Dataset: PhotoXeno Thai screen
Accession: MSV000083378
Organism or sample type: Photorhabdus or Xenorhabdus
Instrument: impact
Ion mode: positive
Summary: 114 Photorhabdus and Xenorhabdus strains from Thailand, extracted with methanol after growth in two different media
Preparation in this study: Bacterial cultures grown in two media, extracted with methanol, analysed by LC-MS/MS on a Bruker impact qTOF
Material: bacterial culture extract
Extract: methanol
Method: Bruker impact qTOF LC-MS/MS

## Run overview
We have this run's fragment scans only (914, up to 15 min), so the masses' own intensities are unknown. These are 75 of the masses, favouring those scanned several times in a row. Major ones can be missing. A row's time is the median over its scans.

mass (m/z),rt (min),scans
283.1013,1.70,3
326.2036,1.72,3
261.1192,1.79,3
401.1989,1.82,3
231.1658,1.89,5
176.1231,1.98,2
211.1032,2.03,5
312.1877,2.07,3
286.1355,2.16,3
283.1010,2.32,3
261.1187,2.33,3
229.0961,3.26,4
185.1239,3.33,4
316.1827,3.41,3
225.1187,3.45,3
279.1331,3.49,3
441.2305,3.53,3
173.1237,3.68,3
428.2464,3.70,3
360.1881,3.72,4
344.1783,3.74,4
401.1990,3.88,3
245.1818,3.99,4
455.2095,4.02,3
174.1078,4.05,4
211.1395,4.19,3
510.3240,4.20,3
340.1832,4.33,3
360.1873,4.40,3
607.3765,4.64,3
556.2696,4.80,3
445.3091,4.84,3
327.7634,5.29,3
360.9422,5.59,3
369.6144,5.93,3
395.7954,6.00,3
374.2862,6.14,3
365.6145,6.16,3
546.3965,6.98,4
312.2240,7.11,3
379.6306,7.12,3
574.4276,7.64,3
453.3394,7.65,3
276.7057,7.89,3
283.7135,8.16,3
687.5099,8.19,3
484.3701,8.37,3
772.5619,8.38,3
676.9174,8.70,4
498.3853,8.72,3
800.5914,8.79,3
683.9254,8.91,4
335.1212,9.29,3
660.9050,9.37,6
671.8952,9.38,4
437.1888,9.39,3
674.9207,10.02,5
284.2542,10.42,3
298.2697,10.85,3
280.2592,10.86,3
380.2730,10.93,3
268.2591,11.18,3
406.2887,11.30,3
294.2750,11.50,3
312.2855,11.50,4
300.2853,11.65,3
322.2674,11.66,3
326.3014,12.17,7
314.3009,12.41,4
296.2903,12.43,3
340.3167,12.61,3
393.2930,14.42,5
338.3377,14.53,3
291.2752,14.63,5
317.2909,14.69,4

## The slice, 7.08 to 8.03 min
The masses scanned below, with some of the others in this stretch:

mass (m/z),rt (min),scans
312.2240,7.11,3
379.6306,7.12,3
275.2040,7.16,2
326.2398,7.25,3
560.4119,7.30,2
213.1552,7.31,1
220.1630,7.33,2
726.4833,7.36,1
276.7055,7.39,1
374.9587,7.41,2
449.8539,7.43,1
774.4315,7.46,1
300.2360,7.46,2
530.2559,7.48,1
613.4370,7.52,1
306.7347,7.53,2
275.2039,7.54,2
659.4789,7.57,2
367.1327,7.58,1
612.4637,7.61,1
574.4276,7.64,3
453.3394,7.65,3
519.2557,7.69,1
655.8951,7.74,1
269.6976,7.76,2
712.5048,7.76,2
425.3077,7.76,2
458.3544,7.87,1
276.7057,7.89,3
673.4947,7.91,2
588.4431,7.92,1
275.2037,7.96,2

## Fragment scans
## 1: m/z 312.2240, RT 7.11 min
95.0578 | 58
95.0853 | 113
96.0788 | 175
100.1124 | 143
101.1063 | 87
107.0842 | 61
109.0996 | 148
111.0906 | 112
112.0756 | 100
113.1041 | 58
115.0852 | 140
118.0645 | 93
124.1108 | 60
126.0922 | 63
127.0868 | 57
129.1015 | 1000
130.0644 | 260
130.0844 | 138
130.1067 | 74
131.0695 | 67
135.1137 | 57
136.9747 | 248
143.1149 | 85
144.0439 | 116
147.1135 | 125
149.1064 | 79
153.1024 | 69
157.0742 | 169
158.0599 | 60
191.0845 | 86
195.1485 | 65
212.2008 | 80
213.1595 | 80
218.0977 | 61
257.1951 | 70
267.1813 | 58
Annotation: By mass alone: 115.0852 C5H11N2O+, 101.1063 C5H13N2+, 100.1124 C6H14N+. No confident formula. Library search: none.

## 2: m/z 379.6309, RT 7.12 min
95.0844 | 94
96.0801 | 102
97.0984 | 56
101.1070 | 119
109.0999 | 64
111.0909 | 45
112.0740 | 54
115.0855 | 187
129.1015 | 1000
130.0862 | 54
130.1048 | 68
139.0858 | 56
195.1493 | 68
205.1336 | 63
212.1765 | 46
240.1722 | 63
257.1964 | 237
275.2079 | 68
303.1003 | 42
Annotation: By mass alone: 115.0855 C5H11N2O+, 101.1070 C5H13N2+. No confident formula. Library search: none.

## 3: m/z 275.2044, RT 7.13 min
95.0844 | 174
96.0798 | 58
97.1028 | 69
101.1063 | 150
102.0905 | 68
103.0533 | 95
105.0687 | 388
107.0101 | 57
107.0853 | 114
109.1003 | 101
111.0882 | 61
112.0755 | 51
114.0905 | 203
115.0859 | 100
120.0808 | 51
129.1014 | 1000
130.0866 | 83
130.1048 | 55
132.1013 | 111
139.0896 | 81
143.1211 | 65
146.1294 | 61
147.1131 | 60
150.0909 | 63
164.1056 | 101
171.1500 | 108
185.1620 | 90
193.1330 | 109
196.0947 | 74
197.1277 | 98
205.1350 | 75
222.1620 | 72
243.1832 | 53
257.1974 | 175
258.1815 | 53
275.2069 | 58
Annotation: Candidate ion formulas, none certain: C12H27N4O3+, score 0.79. If right, neutral C12H26N4O3, [M+H]+. If C12H27N4O3+: fragment formulas: 258.1815 C12H24N3O3+, 257.1974 C12H25N4O2+, 197.1277 C10H17N2O2+, 193.1330 C11H17N2O+, 185.1620 C10H21N2O+, 171.1500 C9H19N2O+, 164.1056 C10H14NO+, 150.0909 C9H12NO+, 147.1131 C6H15N2O2+, 132.1013 C6H14NO2+, 130.0866 C6H12NO2+, 120.0808 C8H10N+, 115.0859 C5H11N2O+, 114.0905 C6H12NO+, 112.0755 C6H10NO+, 109.1003 C8H13+, 107.0853 C8H11+, 105.0687 C8H9+, 103.0533 C8H7+, 102.0905 C5H12NO+, 101.1063 C5H13N2+, 96.0798 C6H10N+, 95.0844 C7H11+. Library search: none.

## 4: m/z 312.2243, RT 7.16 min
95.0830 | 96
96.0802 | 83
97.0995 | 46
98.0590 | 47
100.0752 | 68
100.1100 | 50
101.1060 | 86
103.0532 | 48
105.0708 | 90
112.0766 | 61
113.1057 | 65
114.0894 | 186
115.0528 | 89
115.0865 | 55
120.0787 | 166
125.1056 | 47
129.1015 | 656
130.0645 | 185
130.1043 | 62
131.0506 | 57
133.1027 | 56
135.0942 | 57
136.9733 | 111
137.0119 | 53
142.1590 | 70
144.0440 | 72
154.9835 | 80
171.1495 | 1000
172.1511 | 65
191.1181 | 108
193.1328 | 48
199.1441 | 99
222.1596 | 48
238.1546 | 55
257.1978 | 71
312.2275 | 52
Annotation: By mass alone: 142.1590 C9H20N+, 115.0865 C5H11N2O+, 113.1057 C6H13N2+, 101.1060 C5H13N2+, 100.1100 C6H14N+. No confident formula. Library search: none.

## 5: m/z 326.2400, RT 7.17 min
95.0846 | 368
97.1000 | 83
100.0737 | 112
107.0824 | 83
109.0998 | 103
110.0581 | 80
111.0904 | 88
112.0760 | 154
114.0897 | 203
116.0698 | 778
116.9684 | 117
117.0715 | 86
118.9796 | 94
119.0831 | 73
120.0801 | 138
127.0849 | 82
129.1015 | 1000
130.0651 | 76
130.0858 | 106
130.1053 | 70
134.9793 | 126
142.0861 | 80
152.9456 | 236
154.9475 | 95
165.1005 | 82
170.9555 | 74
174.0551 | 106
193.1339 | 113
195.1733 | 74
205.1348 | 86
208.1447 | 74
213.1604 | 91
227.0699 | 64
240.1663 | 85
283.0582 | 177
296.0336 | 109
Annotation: Tentative composition C17H32N3O3+. May be an in-source fragment.
Peak formulas, by exact mass:
- 95.0846 = C7H11+
- 97.1000 = C7H13+
- 100.0737 = C5H10NO+
- 107.0824 = C3H11N2O2+
- 109.0998 = C8H13+
- 110.0581 = C6H8NO+
- 111.0904 = C6H11N2+
- 112.0760 = C6H10NO+
- 114.0897 = C6H12NO+
- 116.0698 = C5H10NO2+
- 119.0831 = C9H11+
- 120.0801 = C8H10N+
- 127.0849 = C6H11N2O+ (C11H21NO2 lost)
- 130.0651 = C9H8N+
- 130.0858 = C6H12NO2+ (C11H20N2O lost)
- 142.0861 = C7H12NO2+ (C10H20N2O lost)
- 165.1005 = C9H13N2O+ (C8H19NO2 lost)
- 174.0551 = C10H8NO2+
- 193.1339 = C11H17N2O+ (C6H15NO2 lost)
- 195.1733 = C13H23O+ (C4H9N3O2 lost)

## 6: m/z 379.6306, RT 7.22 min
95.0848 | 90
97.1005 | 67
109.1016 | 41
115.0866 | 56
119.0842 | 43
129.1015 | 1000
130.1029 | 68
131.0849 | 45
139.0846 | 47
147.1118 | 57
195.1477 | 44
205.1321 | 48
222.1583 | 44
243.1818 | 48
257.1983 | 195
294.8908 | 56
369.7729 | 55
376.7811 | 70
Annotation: By mass alone: 115.0866 C5H11N2O+, 97.1005 C7H13+. No confident formula. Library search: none.

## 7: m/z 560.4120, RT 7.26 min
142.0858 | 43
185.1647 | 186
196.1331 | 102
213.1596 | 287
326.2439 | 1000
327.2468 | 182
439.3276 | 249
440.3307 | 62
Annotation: [M+H]+ of C31H53N5O4; a weak lead is CNC(C(=O)NC(C(=O)N(C)C(C(=O)N(C)C(C(=O)NCCc1ccccc1)C(C)C)C(C)C)C(C)C)C(C)C or something close to it. Likely class: Carboxylic acids and derivatives.
Peak formulas, by exact mass:
- 142.0858 = C7H12NO2+
- 185.1647 = C10H21N2O+
- 196.1331 = C11H18NO2+
- 213.1596 = C11H21N2O2+

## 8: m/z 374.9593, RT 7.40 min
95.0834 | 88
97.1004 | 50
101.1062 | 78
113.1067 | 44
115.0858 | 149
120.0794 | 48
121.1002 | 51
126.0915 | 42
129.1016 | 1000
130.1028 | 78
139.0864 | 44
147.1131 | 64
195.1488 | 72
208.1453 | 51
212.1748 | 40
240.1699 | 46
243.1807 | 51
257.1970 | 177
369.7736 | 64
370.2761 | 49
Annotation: By mass alone: 115.0858 C5H11N2O+, 101.1062 C5H13N2+, 97.1004 C7H13+. No confident formula. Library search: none.

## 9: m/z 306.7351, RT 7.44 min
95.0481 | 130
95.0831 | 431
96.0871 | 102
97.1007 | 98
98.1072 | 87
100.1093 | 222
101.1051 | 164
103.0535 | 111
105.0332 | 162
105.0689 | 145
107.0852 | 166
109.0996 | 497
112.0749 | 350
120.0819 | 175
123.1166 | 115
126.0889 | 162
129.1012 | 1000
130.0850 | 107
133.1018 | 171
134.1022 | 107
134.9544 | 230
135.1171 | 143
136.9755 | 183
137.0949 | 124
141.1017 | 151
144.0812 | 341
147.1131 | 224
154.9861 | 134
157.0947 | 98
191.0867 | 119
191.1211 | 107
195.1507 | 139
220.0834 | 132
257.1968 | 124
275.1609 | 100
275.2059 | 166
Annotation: By mass alone: 101.1051 C5H13N2+, 97.1007 C7H13+. No confident formula. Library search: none.

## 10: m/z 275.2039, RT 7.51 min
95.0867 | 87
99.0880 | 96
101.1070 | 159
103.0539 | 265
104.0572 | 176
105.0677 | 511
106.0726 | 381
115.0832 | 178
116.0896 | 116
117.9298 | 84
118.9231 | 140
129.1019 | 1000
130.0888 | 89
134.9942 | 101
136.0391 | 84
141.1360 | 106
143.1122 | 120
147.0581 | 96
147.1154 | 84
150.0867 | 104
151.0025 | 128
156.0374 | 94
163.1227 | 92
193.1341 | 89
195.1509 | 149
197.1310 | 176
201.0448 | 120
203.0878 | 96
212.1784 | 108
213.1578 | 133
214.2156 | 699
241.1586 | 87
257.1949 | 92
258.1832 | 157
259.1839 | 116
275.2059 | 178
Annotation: By mass alone: 141.1360 C8H17N2+, 95.0867 C7H11+. Candidate ion formulas, none certain: C12H27N4O3+, score 0.30. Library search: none.

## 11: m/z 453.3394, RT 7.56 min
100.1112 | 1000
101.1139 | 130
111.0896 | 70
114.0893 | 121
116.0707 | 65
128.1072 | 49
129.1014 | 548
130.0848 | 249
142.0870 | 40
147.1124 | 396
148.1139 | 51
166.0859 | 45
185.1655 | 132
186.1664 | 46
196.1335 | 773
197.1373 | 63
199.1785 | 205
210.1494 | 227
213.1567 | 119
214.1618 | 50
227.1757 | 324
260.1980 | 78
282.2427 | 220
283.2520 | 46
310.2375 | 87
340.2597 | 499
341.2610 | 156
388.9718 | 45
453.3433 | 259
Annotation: By mass alone: 116.0707 C5H10NO2+, 100.1112 C6H14N+. Candidate ion formulas, none certain: C24H45N4O4+, score 0.09. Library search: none.

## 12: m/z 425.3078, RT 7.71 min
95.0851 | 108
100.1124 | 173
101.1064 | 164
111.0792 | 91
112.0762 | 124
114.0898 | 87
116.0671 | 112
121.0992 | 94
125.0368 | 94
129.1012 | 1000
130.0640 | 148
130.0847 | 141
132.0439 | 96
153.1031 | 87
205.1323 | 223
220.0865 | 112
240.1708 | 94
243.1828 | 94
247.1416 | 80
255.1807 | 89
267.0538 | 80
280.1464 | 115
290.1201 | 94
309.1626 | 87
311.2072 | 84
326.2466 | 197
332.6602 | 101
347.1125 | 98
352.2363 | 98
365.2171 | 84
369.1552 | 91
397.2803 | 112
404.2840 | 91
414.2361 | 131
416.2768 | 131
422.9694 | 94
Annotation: Tentative composition C22H41N4O4+. May be an in-source fragment.
Peak formulas, by exact mass:
- 95.0851 = C7H11+
- 100.1124 = C6H14N+
- 101.1064 = C5H13N2+
- 111.0792 = C7H11O+
- 112.0762 = C6H10NO+
- 114.0898 = C6H12NO+
- 121.0992 = C9H13+
- 130.0640 = C9H8N+
- 130.0847 = C6H12NO2+
- 132.0439 = C8H6NO+
- 153.1031 = C8H13N2O+
- 205.1323 = C12H17N2O+
- 240.1708 = C12H22N3O2+ (C10H19NO2 lost)
- 243.1828 = C11H23N4O2+ (C11H18O2 lost)
- 247.1416 = C9H19N4O4+ (C13H22 lost)
- 255.1807 = C12H23N4O2+ (C10H18O2 lost)
- 397.2803 = C20H37N4O4+ (C2H4 lost)

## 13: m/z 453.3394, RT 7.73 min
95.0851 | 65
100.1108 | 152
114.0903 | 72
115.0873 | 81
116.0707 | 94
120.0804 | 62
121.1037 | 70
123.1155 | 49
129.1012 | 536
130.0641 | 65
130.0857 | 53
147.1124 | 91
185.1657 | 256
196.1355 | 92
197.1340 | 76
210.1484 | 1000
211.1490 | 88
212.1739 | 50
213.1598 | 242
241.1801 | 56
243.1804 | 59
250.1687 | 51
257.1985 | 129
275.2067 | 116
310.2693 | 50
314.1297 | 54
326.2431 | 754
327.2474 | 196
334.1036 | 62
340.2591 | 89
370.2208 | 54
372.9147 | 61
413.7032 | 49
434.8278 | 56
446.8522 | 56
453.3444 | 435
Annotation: By mass alone: 116.0707 C5H10NO2+, 115.0873 C5H11N2O+, 100.1108 C6H14N+. Candidate ion formulas, none certain: C24H45N4O4+, score 0.09. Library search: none.

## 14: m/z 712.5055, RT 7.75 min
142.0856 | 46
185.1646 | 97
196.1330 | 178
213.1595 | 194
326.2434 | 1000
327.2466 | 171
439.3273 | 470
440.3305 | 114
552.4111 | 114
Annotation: [M+H]+ of C39H65N7O5; a weak lead is Rhabdopeptide J, CNC(C(=O)NC(C(=O)N(C)C(C(=O)N(C)C(C(=O)N(C)C(C(=O)NCCc1c[nH]c2ccccc12)C(C)C)C(C)C)C(C)C)C(C)C)C(C)C or something close to it. Likely class: Carboxylic acids and derivatives.
Chance of each structure for C39H65N7O5 [M+H]+:
- Rhabdopeptide J, CNC(C(=O)NC(C(=O)N(C)C(C(=O)N(C)C(C(=O)N(C)C(C(=O)NCCc1c[nH]c2ccccc12)C(C)C)C(C)C)C(C)C)C(C)C)C(C)C: 37%
- CC(C)C(N)C(=O)N(C)C(C(=O)N(C)C(C(=O)N(C)C(C(=O)N(C)C(C(=O)NCCc1c[nH]c2ccccc12)C(C)C)C(C)C)C(C)C)C(C)C (in silico): 3%
- other: 60%
Peak formulas, by exact mass:
- 142.0856 = C7H12NO2+
- 185.1646 = C10H21N2O+
- 196.1330 = C11H18NO2+
- 213.1595 = C11H21N2O2+

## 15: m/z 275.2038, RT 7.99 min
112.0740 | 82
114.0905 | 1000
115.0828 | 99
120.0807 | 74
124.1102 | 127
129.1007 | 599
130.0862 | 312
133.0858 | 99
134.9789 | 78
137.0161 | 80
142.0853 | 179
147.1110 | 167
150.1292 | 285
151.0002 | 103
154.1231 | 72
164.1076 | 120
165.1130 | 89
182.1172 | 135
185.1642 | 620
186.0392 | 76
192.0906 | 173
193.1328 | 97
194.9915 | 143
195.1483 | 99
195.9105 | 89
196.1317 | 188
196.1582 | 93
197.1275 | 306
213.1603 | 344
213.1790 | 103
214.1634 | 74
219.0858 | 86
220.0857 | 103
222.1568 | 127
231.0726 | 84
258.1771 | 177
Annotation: Mass differences fit NH3 to 258.1771. Candidate ion formulas, none certain: C12H27N4O3+, score 0.52. If right, neutral C12H26N4O3, [M+H]+. If C12H27N4O3+: assigned ions: 258.1771 C12H24N3O3+, 222.1568 C12H20N3O+, 213.1603 C11H21N2O2+, 197.1275 C10H17N2O2+, 196.1317 C11H18NO2+, 195.1483 C11H19N2O+, 193.1328 C11H17N2O+, 185.1642 C10H21N2O+, 182.1172 C10H16NO2+, 164.1076 C10H14NO+, 154.1231 C9H16NO+, 147.1110 C6H15N2O2+, 142.0853 C7H12NO2+, 130.0862 C6H12NO2+, 124.1102 C8H14N+, 120.0807 C8H10N+, 114.0905 C6H12NO+, 112.0740 C6H10NO+. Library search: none.

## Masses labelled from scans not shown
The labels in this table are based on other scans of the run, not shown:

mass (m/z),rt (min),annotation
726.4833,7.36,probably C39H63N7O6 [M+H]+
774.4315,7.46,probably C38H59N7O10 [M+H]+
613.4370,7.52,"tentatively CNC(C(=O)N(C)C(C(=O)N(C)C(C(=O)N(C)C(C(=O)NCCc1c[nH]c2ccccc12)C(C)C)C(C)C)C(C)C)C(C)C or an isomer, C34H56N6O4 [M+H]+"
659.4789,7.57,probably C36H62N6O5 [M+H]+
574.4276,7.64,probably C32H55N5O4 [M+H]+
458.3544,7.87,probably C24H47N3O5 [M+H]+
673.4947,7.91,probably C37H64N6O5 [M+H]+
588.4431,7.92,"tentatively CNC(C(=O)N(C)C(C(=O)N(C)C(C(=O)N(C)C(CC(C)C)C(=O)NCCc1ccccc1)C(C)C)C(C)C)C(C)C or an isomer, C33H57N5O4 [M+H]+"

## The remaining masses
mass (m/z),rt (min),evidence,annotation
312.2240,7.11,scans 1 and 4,not assigned
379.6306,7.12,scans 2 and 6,not assigned
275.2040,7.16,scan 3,not assigned
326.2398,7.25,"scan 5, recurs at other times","tentatively C17H32N3O3+ (perhaps background, or a peak's tail)"
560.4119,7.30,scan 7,"tentatively CNC(C(=O)NC(C(=O)N(C)C(C(=O)N(C)C(C(=O)NCCc1ccccc1)C(C)C)C(C)C)C(C)C)C(C)C or an isomer, C31H53N5O4 [M+H]+"
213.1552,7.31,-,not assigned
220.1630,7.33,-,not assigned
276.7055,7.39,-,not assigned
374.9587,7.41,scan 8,not assigned
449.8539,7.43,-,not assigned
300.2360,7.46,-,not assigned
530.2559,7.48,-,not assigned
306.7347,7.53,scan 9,not assigned
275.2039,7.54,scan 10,not assigned
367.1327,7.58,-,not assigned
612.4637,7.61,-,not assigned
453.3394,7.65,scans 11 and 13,not assigned
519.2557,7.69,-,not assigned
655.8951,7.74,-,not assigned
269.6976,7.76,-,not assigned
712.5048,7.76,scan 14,"tentatively Rhabdopeptide J or an isomer, C39H65N7O5 [M+H]+"
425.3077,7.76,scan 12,tentatively C22H41N4O4+
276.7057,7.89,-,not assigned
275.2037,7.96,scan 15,not assigned